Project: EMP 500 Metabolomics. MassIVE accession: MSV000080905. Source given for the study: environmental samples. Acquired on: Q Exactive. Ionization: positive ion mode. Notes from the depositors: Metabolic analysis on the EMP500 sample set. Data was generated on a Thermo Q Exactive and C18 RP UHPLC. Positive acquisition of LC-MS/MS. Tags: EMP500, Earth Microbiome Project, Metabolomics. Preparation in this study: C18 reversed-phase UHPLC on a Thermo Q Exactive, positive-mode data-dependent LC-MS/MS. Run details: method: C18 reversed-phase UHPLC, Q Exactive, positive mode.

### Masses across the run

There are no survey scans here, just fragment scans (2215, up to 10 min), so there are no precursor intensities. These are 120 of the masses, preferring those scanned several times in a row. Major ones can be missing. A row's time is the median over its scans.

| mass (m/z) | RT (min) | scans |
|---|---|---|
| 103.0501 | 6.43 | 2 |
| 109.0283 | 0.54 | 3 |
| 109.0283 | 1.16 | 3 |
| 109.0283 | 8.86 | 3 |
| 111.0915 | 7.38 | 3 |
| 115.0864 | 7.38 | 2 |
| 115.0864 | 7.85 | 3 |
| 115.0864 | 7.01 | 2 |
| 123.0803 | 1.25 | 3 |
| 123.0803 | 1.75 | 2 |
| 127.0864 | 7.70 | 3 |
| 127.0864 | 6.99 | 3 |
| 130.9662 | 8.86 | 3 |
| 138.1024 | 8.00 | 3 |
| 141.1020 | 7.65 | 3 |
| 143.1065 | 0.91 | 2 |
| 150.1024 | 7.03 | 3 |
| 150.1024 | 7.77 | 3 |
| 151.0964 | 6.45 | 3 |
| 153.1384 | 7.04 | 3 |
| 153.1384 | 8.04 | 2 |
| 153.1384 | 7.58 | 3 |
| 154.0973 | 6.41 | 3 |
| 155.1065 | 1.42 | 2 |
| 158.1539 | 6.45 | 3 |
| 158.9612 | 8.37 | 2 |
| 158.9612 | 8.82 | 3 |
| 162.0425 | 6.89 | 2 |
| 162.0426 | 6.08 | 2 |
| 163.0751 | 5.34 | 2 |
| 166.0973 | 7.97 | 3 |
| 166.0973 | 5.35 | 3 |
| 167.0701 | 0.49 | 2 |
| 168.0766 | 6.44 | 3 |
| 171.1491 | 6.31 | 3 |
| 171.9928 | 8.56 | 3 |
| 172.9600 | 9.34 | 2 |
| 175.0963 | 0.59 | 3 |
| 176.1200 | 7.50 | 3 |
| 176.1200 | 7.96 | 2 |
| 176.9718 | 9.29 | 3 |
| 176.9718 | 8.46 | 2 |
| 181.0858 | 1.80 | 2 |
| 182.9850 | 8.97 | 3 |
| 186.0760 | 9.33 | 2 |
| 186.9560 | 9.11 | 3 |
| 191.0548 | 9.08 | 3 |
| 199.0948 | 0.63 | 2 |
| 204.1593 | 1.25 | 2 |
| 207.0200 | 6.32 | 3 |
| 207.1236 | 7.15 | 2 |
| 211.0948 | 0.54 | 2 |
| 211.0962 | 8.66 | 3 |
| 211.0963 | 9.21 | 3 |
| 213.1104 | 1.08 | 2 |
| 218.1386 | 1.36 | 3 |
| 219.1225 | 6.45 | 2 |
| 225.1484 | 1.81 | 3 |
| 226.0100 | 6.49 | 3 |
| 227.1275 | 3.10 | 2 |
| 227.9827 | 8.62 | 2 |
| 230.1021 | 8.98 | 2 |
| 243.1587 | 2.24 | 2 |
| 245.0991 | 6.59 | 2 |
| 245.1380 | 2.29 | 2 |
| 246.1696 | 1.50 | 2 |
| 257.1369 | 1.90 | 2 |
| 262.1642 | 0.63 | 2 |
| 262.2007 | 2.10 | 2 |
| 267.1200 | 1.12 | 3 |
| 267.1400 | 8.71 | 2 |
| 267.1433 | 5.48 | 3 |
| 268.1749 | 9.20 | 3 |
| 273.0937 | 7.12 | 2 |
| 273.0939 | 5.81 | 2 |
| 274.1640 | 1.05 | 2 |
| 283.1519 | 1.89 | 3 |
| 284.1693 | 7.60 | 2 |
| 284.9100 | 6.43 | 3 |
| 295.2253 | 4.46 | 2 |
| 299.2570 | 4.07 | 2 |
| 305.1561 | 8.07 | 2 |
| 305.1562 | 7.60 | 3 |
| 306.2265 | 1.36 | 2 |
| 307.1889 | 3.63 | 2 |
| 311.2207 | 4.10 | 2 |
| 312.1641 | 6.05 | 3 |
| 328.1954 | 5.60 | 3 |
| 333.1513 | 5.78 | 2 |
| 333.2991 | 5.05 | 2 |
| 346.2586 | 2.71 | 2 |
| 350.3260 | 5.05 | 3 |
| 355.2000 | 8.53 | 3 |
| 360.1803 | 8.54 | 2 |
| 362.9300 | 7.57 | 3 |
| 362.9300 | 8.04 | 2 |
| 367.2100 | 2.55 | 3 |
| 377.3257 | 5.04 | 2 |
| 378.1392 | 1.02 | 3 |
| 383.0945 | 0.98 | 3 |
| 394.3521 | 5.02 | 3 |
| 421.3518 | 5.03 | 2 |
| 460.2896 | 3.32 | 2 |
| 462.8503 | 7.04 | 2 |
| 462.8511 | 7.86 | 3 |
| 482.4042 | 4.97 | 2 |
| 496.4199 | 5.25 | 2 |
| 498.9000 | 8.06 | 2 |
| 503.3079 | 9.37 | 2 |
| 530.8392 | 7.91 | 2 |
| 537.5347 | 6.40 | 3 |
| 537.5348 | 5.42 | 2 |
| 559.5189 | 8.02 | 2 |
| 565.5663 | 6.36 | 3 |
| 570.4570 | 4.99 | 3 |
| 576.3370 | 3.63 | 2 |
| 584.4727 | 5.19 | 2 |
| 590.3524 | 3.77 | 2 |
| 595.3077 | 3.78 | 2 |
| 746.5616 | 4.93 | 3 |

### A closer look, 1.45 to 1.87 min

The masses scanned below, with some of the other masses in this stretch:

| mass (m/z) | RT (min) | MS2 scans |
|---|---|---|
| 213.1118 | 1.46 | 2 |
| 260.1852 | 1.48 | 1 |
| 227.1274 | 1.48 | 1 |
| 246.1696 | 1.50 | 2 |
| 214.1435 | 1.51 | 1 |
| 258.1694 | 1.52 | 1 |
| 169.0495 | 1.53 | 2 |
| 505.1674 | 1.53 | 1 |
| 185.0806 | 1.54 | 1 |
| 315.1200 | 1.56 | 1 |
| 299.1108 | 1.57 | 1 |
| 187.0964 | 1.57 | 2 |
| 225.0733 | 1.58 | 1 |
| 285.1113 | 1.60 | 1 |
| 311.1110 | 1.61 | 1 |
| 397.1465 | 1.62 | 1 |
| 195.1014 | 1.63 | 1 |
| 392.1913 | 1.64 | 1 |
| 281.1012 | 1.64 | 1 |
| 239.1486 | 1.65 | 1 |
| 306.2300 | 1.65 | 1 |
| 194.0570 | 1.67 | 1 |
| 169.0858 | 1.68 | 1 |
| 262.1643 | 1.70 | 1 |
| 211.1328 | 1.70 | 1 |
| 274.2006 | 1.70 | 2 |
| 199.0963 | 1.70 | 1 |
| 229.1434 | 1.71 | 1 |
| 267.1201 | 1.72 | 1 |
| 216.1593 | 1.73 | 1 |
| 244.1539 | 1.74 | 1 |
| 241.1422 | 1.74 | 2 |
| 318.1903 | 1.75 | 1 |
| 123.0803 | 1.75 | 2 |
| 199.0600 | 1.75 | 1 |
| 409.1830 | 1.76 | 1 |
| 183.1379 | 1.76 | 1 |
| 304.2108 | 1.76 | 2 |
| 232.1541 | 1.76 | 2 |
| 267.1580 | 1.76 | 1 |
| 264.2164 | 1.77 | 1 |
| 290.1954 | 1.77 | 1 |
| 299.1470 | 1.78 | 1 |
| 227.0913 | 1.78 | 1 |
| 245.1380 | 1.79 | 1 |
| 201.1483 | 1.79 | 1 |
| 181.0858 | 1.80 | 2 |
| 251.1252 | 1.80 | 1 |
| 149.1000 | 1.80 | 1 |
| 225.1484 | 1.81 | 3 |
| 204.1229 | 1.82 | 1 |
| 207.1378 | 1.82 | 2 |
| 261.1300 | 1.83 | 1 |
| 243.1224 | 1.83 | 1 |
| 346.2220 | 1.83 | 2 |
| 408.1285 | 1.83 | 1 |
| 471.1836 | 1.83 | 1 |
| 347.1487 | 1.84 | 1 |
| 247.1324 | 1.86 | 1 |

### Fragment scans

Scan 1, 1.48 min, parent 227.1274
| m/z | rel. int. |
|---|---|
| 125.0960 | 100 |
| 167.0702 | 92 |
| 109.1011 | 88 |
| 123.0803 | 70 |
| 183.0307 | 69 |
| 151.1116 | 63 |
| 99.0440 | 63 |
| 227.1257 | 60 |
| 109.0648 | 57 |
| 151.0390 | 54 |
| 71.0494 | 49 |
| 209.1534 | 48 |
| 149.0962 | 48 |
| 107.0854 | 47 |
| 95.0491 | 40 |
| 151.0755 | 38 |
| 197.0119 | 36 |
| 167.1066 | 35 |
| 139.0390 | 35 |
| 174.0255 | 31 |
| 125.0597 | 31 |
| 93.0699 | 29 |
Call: Mass differences fit C2H4O2 to 167.1066. By mass alone: 151.1116 C10H15O+, 151.0755 C9H11O2+, 149.0962 C10H13O+, 139.0390 C7H7O3+, 125.0960 C8H13O+, 125.0597 C7H9O2+, 123.0803 C8H11O+, 109.1011 C8H13+, 109.0648 C7H9O+, 107.0854 C8H11+, 99.0440 C5H7O2+, 95.0491 C6H7O+, 93.0699 C7H9+, 71.0494 C4H7O+.

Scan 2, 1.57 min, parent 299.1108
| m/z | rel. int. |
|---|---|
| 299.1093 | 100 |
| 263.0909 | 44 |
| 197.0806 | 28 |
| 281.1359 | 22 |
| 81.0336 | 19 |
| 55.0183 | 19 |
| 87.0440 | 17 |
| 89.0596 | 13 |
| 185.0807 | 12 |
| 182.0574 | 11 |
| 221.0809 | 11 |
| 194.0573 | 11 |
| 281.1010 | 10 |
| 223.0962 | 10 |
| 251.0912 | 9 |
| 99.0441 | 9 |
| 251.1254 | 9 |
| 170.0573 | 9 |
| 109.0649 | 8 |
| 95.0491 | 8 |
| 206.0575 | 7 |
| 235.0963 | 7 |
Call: Mass differences fit H2O to 281.1010, 2 H2O to 263.0909. By mass alone: 109.0649 C7H9O+, 99.0441 C5H7O2+, 95.0491 C6H7O+, 89.0596 C4H9O2+, 87.0440 C4H7O2+, 81.0336 C5H5O+, 55.0183 C3H3O+. Commonly read as 89.0596 (polyethylene glycol unit), though other structures fit.

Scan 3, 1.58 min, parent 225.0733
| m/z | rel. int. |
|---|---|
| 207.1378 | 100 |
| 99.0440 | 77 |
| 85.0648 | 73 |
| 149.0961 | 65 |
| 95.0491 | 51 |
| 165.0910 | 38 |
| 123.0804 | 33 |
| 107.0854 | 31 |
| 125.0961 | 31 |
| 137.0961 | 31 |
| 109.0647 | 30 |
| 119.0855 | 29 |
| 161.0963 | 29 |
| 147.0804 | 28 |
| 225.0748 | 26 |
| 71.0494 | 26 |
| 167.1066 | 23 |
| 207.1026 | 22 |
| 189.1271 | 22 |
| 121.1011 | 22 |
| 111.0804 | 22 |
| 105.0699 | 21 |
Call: C9H14NaO5+; most likely C9H14O5 as [M+Na]+. No structure assigned. Confidence 0.77.
Fragment ions: 225.0748 C9H14NaO5+ precursor; 123.0804 C8H11O+; 111.0804 C7H11O+; 109.0647 C7H9O+; 107.0854 C8H11+; 105.0699 C8H9+; 99.0440 C5H7O2+; 95.0491 C6H7O+; 85.0648 C5H9O+; 71.0494 C4H7O+

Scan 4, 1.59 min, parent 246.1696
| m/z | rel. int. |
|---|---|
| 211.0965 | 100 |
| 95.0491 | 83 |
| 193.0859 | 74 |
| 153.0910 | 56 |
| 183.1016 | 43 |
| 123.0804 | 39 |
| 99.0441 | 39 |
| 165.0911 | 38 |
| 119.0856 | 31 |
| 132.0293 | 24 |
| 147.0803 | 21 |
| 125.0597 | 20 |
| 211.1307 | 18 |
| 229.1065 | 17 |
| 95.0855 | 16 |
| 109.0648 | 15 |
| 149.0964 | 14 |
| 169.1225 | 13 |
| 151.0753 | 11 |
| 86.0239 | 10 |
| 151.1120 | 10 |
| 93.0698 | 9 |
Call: Ion formula C12H24NO4+; adduct and structure open. Confidence 1.00.
Fragment ions: 183.1016 C10H15O3+; 169.1225 C10H17O2+ loss of C2H7NO2; 165.0911 C10H13O2+; 153.0910 C9H13O2+; 151.1120 C10H15O+; 151.0753 C9H11O2+; 149.0964 C10H13O+; 147.0803 C10H11O+; 125.0597 C7H9O2+; 123.0804 C8H11O+; 119.0856 C9H11+; 109.0648 C7H9O+; 99.0441 C5H7O2+; 95.0855 C7H11+; 95.0491 C6H7O+; 93.0698 C7H9+

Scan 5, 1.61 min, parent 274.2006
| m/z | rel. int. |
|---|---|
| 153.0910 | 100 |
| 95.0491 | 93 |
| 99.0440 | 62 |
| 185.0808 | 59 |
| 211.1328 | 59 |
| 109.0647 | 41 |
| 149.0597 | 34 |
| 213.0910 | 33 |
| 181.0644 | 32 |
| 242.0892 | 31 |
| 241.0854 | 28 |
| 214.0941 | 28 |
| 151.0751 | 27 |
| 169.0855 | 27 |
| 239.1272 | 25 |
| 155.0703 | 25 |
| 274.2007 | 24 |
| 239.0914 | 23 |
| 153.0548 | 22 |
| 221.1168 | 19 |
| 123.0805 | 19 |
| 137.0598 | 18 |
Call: Ion formula probably C14H28NO4+.

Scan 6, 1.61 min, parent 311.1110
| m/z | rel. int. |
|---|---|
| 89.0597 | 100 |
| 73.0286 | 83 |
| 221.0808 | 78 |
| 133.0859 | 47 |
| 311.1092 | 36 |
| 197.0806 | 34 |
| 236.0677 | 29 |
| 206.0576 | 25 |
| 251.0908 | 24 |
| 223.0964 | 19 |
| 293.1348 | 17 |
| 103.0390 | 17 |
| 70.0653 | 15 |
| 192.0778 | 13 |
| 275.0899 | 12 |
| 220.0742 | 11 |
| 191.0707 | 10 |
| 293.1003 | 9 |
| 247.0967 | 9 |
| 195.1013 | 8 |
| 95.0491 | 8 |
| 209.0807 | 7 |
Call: Mass differences fit 2 H2O to 275.0899, C2H4O2 to 251.0908. By mass alone: 133.0859 C6H13O3+, 103.0390 C4H7O3+, 95.0491 C6H7O+, 89.0597 C4H9O2+, 73.0286 C3H5O2+, 70.0653 C4H8N+. Commonly read as 133.0859 (polyethylene glycol unit), 89.0597 (polyethylene glycol unit), though other structures fit.

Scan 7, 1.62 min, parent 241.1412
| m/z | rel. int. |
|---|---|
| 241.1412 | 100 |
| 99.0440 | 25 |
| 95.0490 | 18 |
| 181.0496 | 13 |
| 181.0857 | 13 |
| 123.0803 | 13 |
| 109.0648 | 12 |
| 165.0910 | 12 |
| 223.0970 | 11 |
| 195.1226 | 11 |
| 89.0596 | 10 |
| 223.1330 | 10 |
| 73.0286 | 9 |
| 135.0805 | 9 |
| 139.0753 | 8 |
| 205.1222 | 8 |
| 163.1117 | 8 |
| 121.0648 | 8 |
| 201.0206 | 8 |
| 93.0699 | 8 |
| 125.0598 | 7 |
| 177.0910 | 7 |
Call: Ion formula probably C11H22NaO4+. This ion alone may not settle the call. Confidence 0.62.
Fragment ions: 241.1412 C11H22NaO4+ precursor; 163.1117 C11H15O+; 139.0753 C8H11O2+; 135.0805 C9H11O+; 125.0598 C7H9O2+; 123.0803 C8H11O+; 121.0648 C8H9O+; 109.0648 C7H9O+; 99.0440 C5H7O2+; 95.0490 C6H7O+; 93.0699 C7H9+; 89.0596 C4H9O2+; 73.0286 C3H5O2+

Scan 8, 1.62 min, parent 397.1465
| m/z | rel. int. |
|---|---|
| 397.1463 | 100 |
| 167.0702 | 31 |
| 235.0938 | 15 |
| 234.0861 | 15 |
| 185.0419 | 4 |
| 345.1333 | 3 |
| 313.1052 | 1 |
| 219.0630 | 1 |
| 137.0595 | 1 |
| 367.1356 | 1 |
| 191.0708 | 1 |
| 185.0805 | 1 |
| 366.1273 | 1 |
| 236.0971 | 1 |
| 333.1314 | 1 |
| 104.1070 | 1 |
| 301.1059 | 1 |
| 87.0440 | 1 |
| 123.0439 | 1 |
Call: [M+Na]+ of C17H26O9; a weak lead is Dihydrosyringin, COc1cc(CCCO)cc(OC)c1OC1OC(CO)C(O)C(O)C1O or something close to it. Confidence 0.51.
Fragment ions: 397.1463 C17H26NaO9+ precursor; 235.0938 C11H16NaO4+; 234.0861 C11H15NaO4+•; 219.0630 C10H12NaO4+; 185.0419 C6H10NaO5+; 167.0702 C9H11O3+; 137.0595 C8H9O2+
Possible structures for C17H26O9 [M+Na]+ (probability): Dihydrosyringin, COc1cc(CCCO)cc(OC)c1OC1OC(CO)C(O)C(O)C1O (0.41); other (0.59)

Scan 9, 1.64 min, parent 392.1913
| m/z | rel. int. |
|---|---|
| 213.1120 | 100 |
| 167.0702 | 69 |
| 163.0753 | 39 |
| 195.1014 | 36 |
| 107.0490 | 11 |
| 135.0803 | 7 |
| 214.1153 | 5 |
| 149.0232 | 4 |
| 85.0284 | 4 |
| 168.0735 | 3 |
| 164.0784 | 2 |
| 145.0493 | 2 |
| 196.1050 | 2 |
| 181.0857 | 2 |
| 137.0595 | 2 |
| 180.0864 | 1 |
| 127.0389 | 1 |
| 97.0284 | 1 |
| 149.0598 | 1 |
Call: Elutes with scan 8, and the two masses fit one molecule, C17H26O9, as [M+Na]+ there and [M+NH4]+ here. [M+NH4]+ of C17H26O9; a weak lead is Dihydrosyringin, COc1cc(CCCO)cc(OC)c1OC1OC(CO)C(O)C(O)C1O or something close to it. Confidence 0.62.
Fragment ions: 213.1120 C11H17O4+; 195.1014 C11H15O3+; 167.0702 C9H11O3+; 163.0753 C10H11O2+; 149.0232 C8H5O3+; 135.0803 C9H11O+; 107.0490 C7H7O+

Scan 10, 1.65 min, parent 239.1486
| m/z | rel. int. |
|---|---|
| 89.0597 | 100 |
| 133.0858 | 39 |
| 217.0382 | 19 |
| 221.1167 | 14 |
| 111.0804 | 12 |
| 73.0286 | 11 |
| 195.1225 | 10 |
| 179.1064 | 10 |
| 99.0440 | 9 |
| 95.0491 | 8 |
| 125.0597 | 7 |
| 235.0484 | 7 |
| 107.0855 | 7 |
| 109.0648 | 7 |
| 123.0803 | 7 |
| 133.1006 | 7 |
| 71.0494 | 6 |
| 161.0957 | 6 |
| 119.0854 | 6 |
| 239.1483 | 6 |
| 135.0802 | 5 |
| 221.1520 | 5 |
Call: Likely pentaethylene glycol, OCCOCCOCCOCCOCCO (C10H22O6, [M+H]+). Confidence 0.75.
Fragment ions: 239.1483 C10H23O6+ precursor; 195.1225 C8H19O5+ loss of C2H4O; 135.0802 C9H11O+; 133.0858 C6H13O3+ (piece *CCOCCOCCO); 125.0597 C7H9O2+; 123.0803 C8H11O+; 119.0854 C9H11+; 111.0804 C7H11O+; 109.0648 C7H9O+; 107.0855 C8H11+; 99.0440 C5H7O2+; 95.0491 C6H7O+; 89.0597 C4H9O2+ (piece *CCOCCO); 73.0286 C3H5O2+; 71.0494 C4H7O+
Possible structures for C10H22O6 [M+H]+ (probability): pentaethylene glycol, OCCOCCOCCOCCOCCO (0.75); other (0.25)

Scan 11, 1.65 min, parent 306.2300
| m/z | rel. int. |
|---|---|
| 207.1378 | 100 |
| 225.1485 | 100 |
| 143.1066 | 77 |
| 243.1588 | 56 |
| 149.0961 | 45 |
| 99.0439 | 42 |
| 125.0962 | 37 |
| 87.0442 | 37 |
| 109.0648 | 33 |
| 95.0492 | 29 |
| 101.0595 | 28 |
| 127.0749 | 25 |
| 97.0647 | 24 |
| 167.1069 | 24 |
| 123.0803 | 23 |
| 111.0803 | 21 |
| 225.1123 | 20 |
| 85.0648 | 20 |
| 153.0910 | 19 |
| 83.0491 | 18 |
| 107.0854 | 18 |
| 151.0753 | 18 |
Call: By mass alone: 101.0595 C5H9O2+, 99.0439 C5H7O2+, 97.0647 C6H9O+, 95.0492 C6H7O+, 87.0442 C4H7O2+, 85.0648 C5H9O+, 83.0491 C5H7O+.

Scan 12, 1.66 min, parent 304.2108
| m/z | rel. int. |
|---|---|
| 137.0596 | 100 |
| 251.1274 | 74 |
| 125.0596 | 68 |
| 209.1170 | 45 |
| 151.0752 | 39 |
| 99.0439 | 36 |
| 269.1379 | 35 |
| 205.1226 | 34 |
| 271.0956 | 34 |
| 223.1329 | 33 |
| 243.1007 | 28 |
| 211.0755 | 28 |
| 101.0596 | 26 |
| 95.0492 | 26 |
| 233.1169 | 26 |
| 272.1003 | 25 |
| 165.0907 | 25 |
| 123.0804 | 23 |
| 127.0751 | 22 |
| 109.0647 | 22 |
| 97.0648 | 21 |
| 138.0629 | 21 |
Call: By mass alone: 127.0751 C7H11O2+, 101.0596 C5H9O2+, 99.0439 C5H7O2+, 97.0648 C6H9O+, 95.0492 C6H7O+.

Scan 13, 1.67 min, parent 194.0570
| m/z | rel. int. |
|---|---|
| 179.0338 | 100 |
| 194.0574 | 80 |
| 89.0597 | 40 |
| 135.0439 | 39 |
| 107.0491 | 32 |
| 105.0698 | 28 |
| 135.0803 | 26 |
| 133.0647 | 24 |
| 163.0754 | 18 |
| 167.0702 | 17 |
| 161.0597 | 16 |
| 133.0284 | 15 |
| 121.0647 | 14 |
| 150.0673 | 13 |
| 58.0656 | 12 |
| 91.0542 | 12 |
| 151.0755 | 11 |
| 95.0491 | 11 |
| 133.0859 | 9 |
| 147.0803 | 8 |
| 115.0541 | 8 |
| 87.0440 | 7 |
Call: Likely calcium adduct ion: CaC5H13N3ONa+. Confidence 0.57.

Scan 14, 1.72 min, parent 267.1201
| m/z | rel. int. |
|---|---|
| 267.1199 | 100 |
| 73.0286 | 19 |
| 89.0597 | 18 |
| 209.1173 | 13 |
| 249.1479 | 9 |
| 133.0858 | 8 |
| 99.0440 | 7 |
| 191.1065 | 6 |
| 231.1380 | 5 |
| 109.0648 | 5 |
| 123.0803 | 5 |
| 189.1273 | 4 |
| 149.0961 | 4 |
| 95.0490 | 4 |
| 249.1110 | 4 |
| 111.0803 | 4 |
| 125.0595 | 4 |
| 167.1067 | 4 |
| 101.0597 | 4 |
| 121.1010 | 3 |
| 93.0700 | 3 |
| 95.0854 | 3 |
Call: C12H20NaO5+; most likely C12H20O5 as [M+Na]+. No structure assigned. Confidence 0.84.
Fragment ions: 267.1199 C12H20NaO5+ precursor; 209.1173 C12H17O3+; 191.1065 C12H15O2+; 167.1067 C10H15O2+; 149.0961 C10H13O+; 133.0858 C6H13O3+; 125.0595 C7H9O2+; 123.0803 C8H11O+; 121.1010 C9H13+; 111.0803 C7H11O+; 109.0648 C7H9O+; 101.0597 C5H9O2+; 99.0440 C5H7O2+; 95.0854 C7H11+; 95.0490 C6H7O+; 93.0700 C7H9+; 89.0597 C4H9O2+; 73.0286 C3H5O2+

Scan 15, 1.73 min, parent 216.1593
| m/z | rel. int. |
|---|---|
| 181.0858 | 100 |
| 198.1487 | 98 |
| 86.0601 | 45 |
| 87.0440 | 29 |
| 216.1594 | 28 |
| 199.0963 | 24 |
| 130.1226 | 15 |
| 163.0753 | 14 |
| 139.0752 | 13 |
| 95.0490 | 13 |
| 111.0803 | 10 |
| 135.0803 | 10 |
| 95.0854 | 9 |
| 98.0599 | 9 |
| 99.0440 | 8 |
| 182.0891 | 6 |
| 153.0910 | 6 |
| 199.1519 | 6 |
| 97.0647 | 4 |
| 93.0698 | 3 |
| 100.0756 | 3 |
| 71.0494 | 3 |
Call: C11H22NO3+; most likely C11H21NO3 as [M+H]+. No structure assigned. Confidence 0.94.
Fragment ions: 216.1594 C11H22NO3+ precursor; 198.1487 C11H20NO2+ loss of H2O; 153.0910 C9H13O2+; 139.0752 C8H11O2+; 135.0803 C9H11O+; 130.1226 C7H16NO+ loss of C4H6O2; 111.0803 C7H11O+; 99.0440 C5H7O2+; 98.0599 C5H8NO+; 95.0854 C7H11+; 95.0490 C6H7O+; 87.0440 C4H7O2+; 86.0601 C4H8NO+

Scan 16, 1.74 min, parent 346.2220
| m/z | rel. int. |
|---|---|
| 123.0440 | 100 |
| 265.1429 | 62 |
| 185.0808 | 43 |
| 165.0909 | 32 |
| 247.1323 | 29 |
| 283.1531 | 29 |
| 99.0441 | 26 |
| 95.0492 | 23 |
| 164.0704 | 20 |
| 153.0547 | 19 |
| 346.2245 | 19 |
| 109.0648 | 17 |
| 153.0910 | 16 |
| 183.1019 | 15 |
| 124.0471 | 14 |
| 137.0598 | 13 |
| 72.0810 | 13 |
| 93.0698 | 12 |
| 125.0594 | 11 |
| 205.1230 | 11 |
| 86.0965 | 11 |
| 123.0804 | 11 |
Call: C17H32NO6+; most likely C17H28O6 as [M+NH4]+. No structure assigned. Confidence 0.86.
Fragment ions: 346.2245 C17H32NO6+ precursor; 283.1531 C15H23O5+; 265.1429 C15H21O4+; 247.1323 C15H19O3+; 185.0808 C9H13O4+; 183.1019 C10H15O3+; 165.0909 C10H13O2+; 164.0704 C9H10NO2+; 153.0910 C9H13O2+; 153.0547 C8H9O3+; 137.0598 C8H9O2+; 125.0594 C7H9O2+; 123.0804 C8H11O+; 123.0440 C7H7O2+; 109.0648 C7H9O+; 99.0441 C5H7O2+; 95.0492 C6H7O+; 93.0698 C7H9+

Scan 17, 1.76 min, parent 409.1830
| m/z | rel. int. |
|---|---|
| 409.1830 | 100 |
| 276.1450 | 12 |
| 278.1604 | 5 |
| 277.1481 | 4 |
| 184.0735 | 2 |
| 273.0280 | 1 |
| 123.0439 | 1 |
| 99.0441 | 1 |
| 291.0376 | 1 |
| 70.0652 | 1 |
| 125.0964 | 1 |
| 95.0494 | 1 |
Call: Ion formula probably C16H34KO9+. This ion alone may not settle the call.

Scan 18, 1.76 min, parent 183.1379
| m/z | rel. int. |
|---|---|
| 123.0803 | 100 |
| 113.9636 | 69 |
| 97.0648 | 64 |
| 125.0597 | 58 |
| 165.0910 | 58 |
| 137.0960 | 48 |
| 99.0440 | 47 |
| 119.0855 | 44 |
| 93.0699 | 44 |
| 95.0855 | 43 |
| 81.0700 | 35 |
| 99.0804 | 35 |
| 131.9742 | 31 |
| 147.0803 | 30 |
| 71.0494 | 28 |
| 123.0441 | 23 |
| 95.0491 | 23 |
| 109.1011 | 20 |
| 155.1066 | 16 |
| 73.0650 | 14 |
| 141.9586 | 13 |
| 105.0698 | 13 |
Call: C11H19O2+; most likely C11H18O2 as [M+H]+. No structure assigned. Confidence 0.74.
Fragment ions: 155.1066 C9H15O2+ loss of C2H4; 137.0960 C9H13O+ loss of C2H6O; 125.0597 C7H9O2+ loss of C4H10; 123.0803 C8H11O+ loss of C3H8O; 119.0855 C9H11+; 109.1011 C8H13+ loss of C3H6O2; 105.0698 C8H9+; 99.0804 C6H11O+ loss of C5H8O; 99.0440 C5H7O2+ loss of C6H12; 97.0648 C6H9O+ loss of C5H10O; 95.0855 C7H11+ loss of C4H8O2; 95.0491 C6H7O+ loss of C5H12O; 93.0699 C7H9+ loss of C4H10O2; 81.0700 C6H9+; 73.0650 C4H9O+; 71.0494 C4H7O+

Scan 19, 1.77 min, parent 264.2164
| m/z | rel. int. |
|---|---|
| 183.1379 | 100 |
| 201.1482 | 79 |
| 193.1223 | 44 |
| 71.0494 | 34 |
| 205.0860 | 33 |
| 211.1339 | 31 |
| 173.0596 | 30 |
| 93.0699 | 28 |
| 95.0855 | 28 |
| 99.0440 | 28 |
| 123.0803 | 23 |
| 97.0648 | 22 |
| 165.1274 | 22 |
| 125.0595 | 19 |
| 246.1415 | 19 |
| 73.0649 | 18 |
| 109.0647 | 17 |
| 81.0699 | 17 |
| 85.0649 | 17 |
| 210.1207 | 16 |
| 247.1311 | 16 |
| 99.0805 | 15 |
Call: Ion formula probably C13H30NO4+. A better scan would help confirm this. Confidence 0.81.
Fragment ions: 201.1482 C11H21O3+; 183.1379 C11H19O2+; 165.1274 C11H17O+; 125.0595 C7H9O2+; 123.0803 C8H11O+; 109.0647 C7H9O+; 99.0805 C6H11O+; 99.0440 C5H7O2+; 97.0648 C6H9O+; 95.0855 C7H11+; 93.0699 C7H9+; 85.0649 C5H9O+; 81.0699 C6H9+; 73.0649 C4H9O+; 71.0494 C4H7O+

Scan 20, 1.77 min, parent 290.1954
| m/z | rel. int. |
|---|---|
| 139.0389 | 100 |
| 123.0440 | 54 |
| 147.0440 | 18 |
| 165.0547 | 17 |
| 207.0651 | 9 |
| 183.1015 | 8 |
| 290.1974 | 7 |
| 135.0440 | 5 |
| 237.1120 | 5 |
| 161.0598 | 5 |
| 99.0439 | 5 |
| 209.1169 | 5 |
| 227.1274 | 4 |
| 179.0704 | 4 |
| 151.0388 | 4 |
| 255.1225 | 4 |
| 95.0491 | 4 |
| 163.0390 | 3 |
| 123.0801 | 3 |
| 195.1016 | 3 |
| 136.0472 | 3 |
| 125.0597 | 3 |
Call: C14H28NO5+; most likely C14H24O5 as [M+NH4]+. No structure assigned. A better scan would help confirm this. Confidence 0.88.
Fragment ions: 290.1974 C14H28NO5+ precursor; 227.1274 C12H19O4+; 209.1169 C12H17O3+; 151.0388 C8H7O3+; 147.0440 C9H7O2+; 139.0389 C7H7O3+; 135.0440 C8H7O2+; 123.0440 C7H7O2+; 99.0439 C5H7O2+

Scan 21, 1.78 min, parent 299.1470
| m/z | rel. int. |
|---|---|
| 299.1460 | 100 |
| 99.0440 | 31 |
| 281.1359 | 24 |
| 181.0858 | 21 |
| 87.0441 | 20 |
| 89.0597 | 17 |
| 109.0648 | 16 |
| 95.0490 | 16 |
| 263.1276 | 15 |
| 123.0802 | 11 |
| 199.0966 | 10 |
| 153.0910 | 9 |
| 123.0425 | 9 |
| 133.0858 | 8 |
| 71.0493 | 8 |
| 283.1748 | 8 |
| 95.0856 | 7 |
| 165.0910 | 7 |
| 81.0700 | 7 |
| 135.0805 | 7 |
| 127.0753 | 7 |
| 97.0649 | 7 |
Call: Mass differences fit H2O to 281.1359. By mass alone: 135.0805 C9H11O+, 133.0858 C6H13O3+, 127.0753 C7H11O2+, 123.0802 C8H11O+, 109.0648 C7H9O+, 99.0440 C5H7O2+, 97.0649 C6H9O+, 95.0856 C7H11+, 95.0490 C6H7O+, 89.0597 C4H9O2+, 87.0441 C4H7O2+, 81.0700 C6H9+, 71.0493 C4H7O+. Commonly read as 133.0858 (polyethylene glycol unit), 89.0597 (polyethylene glycol unit), though other structures fit.

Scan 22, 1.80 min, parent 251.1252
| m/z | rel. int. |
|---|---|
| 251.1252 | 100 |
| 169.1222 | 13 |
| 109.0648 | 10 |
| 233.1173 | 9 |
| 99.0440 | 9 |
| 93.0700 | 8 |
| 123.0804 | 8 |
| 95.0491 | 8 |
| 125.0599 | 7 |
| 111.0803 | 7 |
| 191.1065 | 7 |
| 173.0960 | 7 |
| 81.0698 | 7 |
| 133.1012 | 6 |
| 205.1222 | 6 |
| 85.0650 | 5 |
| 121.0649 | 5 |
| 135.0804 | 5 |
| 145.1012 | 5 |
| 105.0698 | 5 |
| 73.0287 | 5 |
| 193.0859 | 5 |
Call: Ion formula probably C12H20NaO4+. Confidence 0.69.
Fragment ions: 251.1252 C12H20NaO4+ precursor; 191.1065 C12H15O2+; 173.0960 C12H13O+; 169.1222 C10H17O2+ loss of C2H3NaO2; 145.1012 C11H13+; 135.0804 C9H11O+; 133.1012 C10H13+; 125.0599 C7H9O2+; 123.0804 C8H11O+; 121.0649 C8H9O+; 111.0803 C7H11O+; 109.0648 C7H9O+; 105.0698 C8H9+; 99.0440 C5H7O2+; 95.0491 C6H7O+; 93.0700 C7H9+; 85.0650 C5H9O+; 81.0698 C6H9+; 73.0287 C3H5O2+

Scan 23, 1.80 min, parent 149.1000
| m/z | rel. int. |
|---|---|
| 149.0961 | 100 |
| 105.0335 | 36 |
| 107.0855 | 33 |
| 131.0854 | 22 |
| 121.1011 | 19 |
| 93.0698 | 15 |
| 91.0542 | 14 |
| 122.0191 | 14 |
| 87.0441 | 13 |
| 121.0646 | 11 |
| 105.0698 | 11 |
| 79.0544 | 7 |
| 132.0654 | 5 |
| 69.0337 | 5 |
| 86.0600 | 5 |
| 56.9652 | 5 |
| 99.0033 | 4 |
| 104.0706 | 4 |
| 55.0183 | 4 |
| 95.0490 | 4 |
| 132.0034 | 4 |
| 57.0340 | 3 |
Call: Unknown.

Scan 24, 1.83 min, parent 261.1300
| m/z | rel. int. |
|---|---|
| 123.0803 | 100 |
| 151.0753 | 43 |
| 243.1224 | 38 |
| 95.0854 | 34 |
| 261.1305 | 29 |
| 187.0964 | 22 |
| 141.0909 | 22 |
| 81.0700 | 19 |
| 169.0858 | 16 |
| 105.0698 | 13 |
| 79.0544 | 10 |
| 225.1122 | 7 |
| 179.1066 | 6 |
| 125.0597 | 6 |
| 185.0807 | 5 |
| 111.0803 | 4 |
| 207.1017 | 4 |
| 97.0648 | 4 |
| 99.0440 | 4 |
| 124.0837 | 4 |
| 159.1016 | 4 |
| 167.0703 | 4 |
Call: Ion formula probably C10H22NaO6+. This ion alone may not settle the call. Confidence 0.78.
Fragment ions: 261.1305 C10H22NaO6+ precursor; 187.0964 C9H15O4+; 169.0858 C9H13O3+; 151.0753 C9H11O2+; 141.0909 C8H13O2+; 125.0597 C7H9O2+; 123.0803 C8H11O+; 111.0803 C7H11O+; 105.0698 C8H9+; 99.0440 C5H7O2+; 97.0648 C6H9O+; 95.0854 C7H11+; 81.0700 C6H9+; 79.0544 C6H7+

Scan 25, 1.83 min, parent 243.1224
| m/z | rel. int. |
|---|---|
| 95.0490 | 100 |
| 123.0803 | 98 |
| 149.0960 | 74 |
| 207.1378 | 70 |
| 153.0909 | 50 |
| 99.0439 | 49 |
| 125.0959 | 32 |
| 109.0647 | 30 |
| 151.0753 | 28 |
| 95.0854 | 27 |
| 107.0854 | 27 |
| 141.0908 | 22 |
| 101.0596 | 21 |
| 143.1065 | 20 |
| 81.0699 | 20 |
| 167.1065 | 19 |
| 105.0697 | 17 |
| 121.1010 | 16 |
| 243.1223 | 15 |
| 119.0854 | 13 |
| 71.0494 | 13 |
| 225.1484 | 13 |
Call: C12H19O5+; most likely C12H18O5 as [M+H]+. No structure assigned. Confidence 0.87.
Fragment ions: 243.1223 C12H19O5+ precursor; 167.1065 C10H15O2+ loss of C2H4O3; 153.0909 C9H13O2+ loss of C3H6O3; 151.0753 C9H11O2+ loss of C3H8O3; 149.0960 C10H13O+ loss of C2H6O4; 143.1065 C8H15O2+; 141.0908 C8H13O2+; 125.0959 C8H13O+; 123.0803 C8H11O+; 121.1010 C9H13+; 119.0854 C9H11+; 109.0647 C7H9O+; 107.0854 C8H11+; 105.0697 C8H9+; 101.0596 C5H9O2+; 99.0439 C5H7O2+; 95.0854 C7H11+; 95.0490 C6H7O+; 81.0699 C6H9+; 71.0494 C4H7O+

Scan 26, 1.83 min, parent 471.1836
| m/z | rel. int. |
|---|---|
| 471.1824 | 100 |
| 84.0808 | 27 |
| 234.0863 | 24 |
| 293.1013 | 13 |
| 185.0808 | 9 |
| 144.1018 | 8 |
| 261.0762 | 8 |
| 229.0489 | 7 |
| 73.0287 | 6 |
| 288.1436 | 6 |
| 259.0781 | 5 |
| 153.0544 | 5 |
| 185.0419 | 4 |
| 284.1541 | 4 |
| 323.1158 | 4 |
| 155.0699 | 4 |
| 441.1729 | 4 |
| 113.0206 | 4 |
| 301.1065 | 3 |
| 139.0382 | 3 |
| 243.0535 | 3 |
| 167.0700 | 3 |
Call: Mass differences fit CH2O to 441.1729. By mass alone: 155.0699 C8H11O3+, 153.0544 C8H9O3+, 144.1018 C7H14NO2+, 84.0808 C5H10N+, 73.0287 C3H5O2+. Commonly read as 84.0808 (lysine or pipecolate immonium), though other structures fit.

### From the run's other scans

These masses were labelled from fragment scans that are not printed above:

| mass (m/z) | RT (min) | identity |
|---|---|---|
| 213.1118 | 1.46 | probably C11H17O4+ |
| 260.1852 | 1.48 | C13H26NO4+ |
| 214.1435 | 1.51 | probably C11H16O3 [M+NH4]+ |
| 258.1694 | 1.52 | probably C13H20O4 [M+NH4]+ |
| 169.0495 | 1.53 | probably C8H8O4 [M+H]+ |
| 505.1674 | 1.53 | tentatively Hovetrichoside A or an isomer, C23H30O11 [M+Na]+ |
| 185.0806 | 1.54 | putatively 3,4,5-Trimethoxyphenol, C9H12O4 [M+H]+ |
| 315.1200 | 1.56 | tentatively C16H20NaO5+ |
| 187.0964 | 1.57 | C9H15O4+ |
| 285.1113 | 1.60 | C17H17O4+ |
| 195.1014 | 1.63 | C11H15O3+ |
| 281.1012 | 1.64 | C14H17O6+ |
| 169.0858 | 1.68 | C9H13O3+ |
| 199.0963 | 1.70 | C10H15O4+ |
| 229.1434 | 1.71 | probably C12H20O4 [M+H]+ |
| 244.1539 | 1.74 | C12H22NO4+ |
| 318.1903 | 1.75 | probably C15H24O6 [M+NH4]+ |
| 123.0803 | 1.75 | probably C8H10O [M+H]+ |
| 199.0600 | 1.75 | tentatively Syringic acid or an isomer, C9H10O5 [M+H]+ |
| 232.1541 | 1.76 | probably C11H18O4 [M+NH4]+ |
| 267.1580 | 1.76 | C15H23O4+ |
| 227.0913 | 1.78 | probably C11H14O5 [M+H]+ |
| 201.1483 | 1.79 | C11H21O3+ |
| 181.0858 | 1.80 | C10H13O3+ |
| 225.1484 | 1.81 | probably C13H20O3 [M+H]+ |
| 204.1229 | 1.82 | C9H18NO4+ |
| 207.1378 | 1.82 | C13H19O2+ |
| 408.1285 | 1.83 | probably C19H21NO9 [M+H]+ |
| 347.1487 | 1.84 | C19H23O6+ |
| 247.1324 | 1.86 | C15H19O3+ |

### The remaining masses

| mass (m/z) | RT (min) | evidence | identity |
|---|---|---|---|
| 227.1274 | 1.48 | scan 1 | unknown |
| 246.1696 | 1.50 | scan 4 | C12H24NO4+ |
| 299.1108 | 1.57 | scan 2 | unknown |
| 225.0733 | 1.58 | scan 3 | probably C9H14O5 [M+Na]+ |
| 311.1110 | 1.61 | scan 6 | unknown |
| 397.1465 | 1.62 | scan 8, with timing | probably [M+Na]+ of the molecule that gives 392.1913 (tentatively Dihydrosyringin or an isomer) |
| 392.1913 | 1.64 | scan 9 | tentatively Dihydrosyringin or an isomer, C17H26O9 [M+NH4]+ |
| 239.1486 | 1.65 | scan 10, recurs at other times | likely pentaethylene glycol, C10H22O6 [M+H]+, usually a lab contaminant (perhaps background, or a peak's tail) |
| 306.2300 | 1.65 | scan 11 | unknown |
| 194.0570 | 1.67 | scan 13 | probably a calcium adduct ion |
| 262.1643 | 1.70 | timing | probably [M+NH4]+ of the molecule that gives 267.1201 (C12H20O5) |
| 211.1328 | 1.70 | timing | probably [M+H-H2O]+ of the molecule that gives 229.1434 (C12H20O4) |
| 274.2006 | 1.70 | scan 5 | tentatively C14H28NO4+ |
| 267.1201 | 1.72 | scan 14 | probably C12H20O5 [M+Na]+ |
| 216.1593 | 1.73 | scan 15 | probably C11H21NO3 [M+H]+ |
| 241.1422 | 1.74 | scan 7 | tentatively C11H22NaO4+ |
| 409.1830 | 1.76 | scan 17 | tentatively C16H34KO9+ |
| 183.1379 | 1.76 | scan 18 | probably C11H18O2 [M+H]+ |
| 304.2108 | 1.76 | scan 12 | unknown |
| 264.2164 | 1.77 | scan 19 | tentatively C13H30NO4+ |
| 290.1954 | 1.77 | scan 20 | probably C14H24O5 [M+NH4]+ |
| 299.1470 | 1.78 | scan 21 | unknown |
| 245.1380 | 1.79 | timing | probably [M+H]+ of the molecule that gives 267.1201 (C12H20O5) |
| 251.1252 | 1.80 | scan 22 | tentatively C12H20NaO4+ |
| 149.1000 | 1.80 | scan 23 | unknown |
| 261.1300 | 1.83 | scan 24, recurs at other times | tentatively C10H22NaO6+ (perhaps background, or a peak's tail) |
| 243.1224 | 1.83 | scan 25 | probably C12H18O5 [M+H]+ |
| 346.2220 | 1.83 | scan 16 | probably C17H28O6 [M+NH4]+ |
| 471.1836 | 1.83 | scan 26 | unknown |

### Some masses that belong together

- At 1.64 min, 2 masses probably come from one molecule, tentatively Dihydrosyringin or an isomer (C17H26O9): 392.1913 [M+NH4]+ and 397.1465 [M+Na]+.
- At 1.71 min, 2 masses probably come from one molecule, C12H20O4: 229.1434 [M+H]+ and 211.1328 [M+H-H2O]+.
- At 1.72 min, 3 masses probably come from one molecule, C12H20O5: 267.1201 [M+Na]+, 245.1380 [M+H]+ and 262.1643 [M+NH4]+.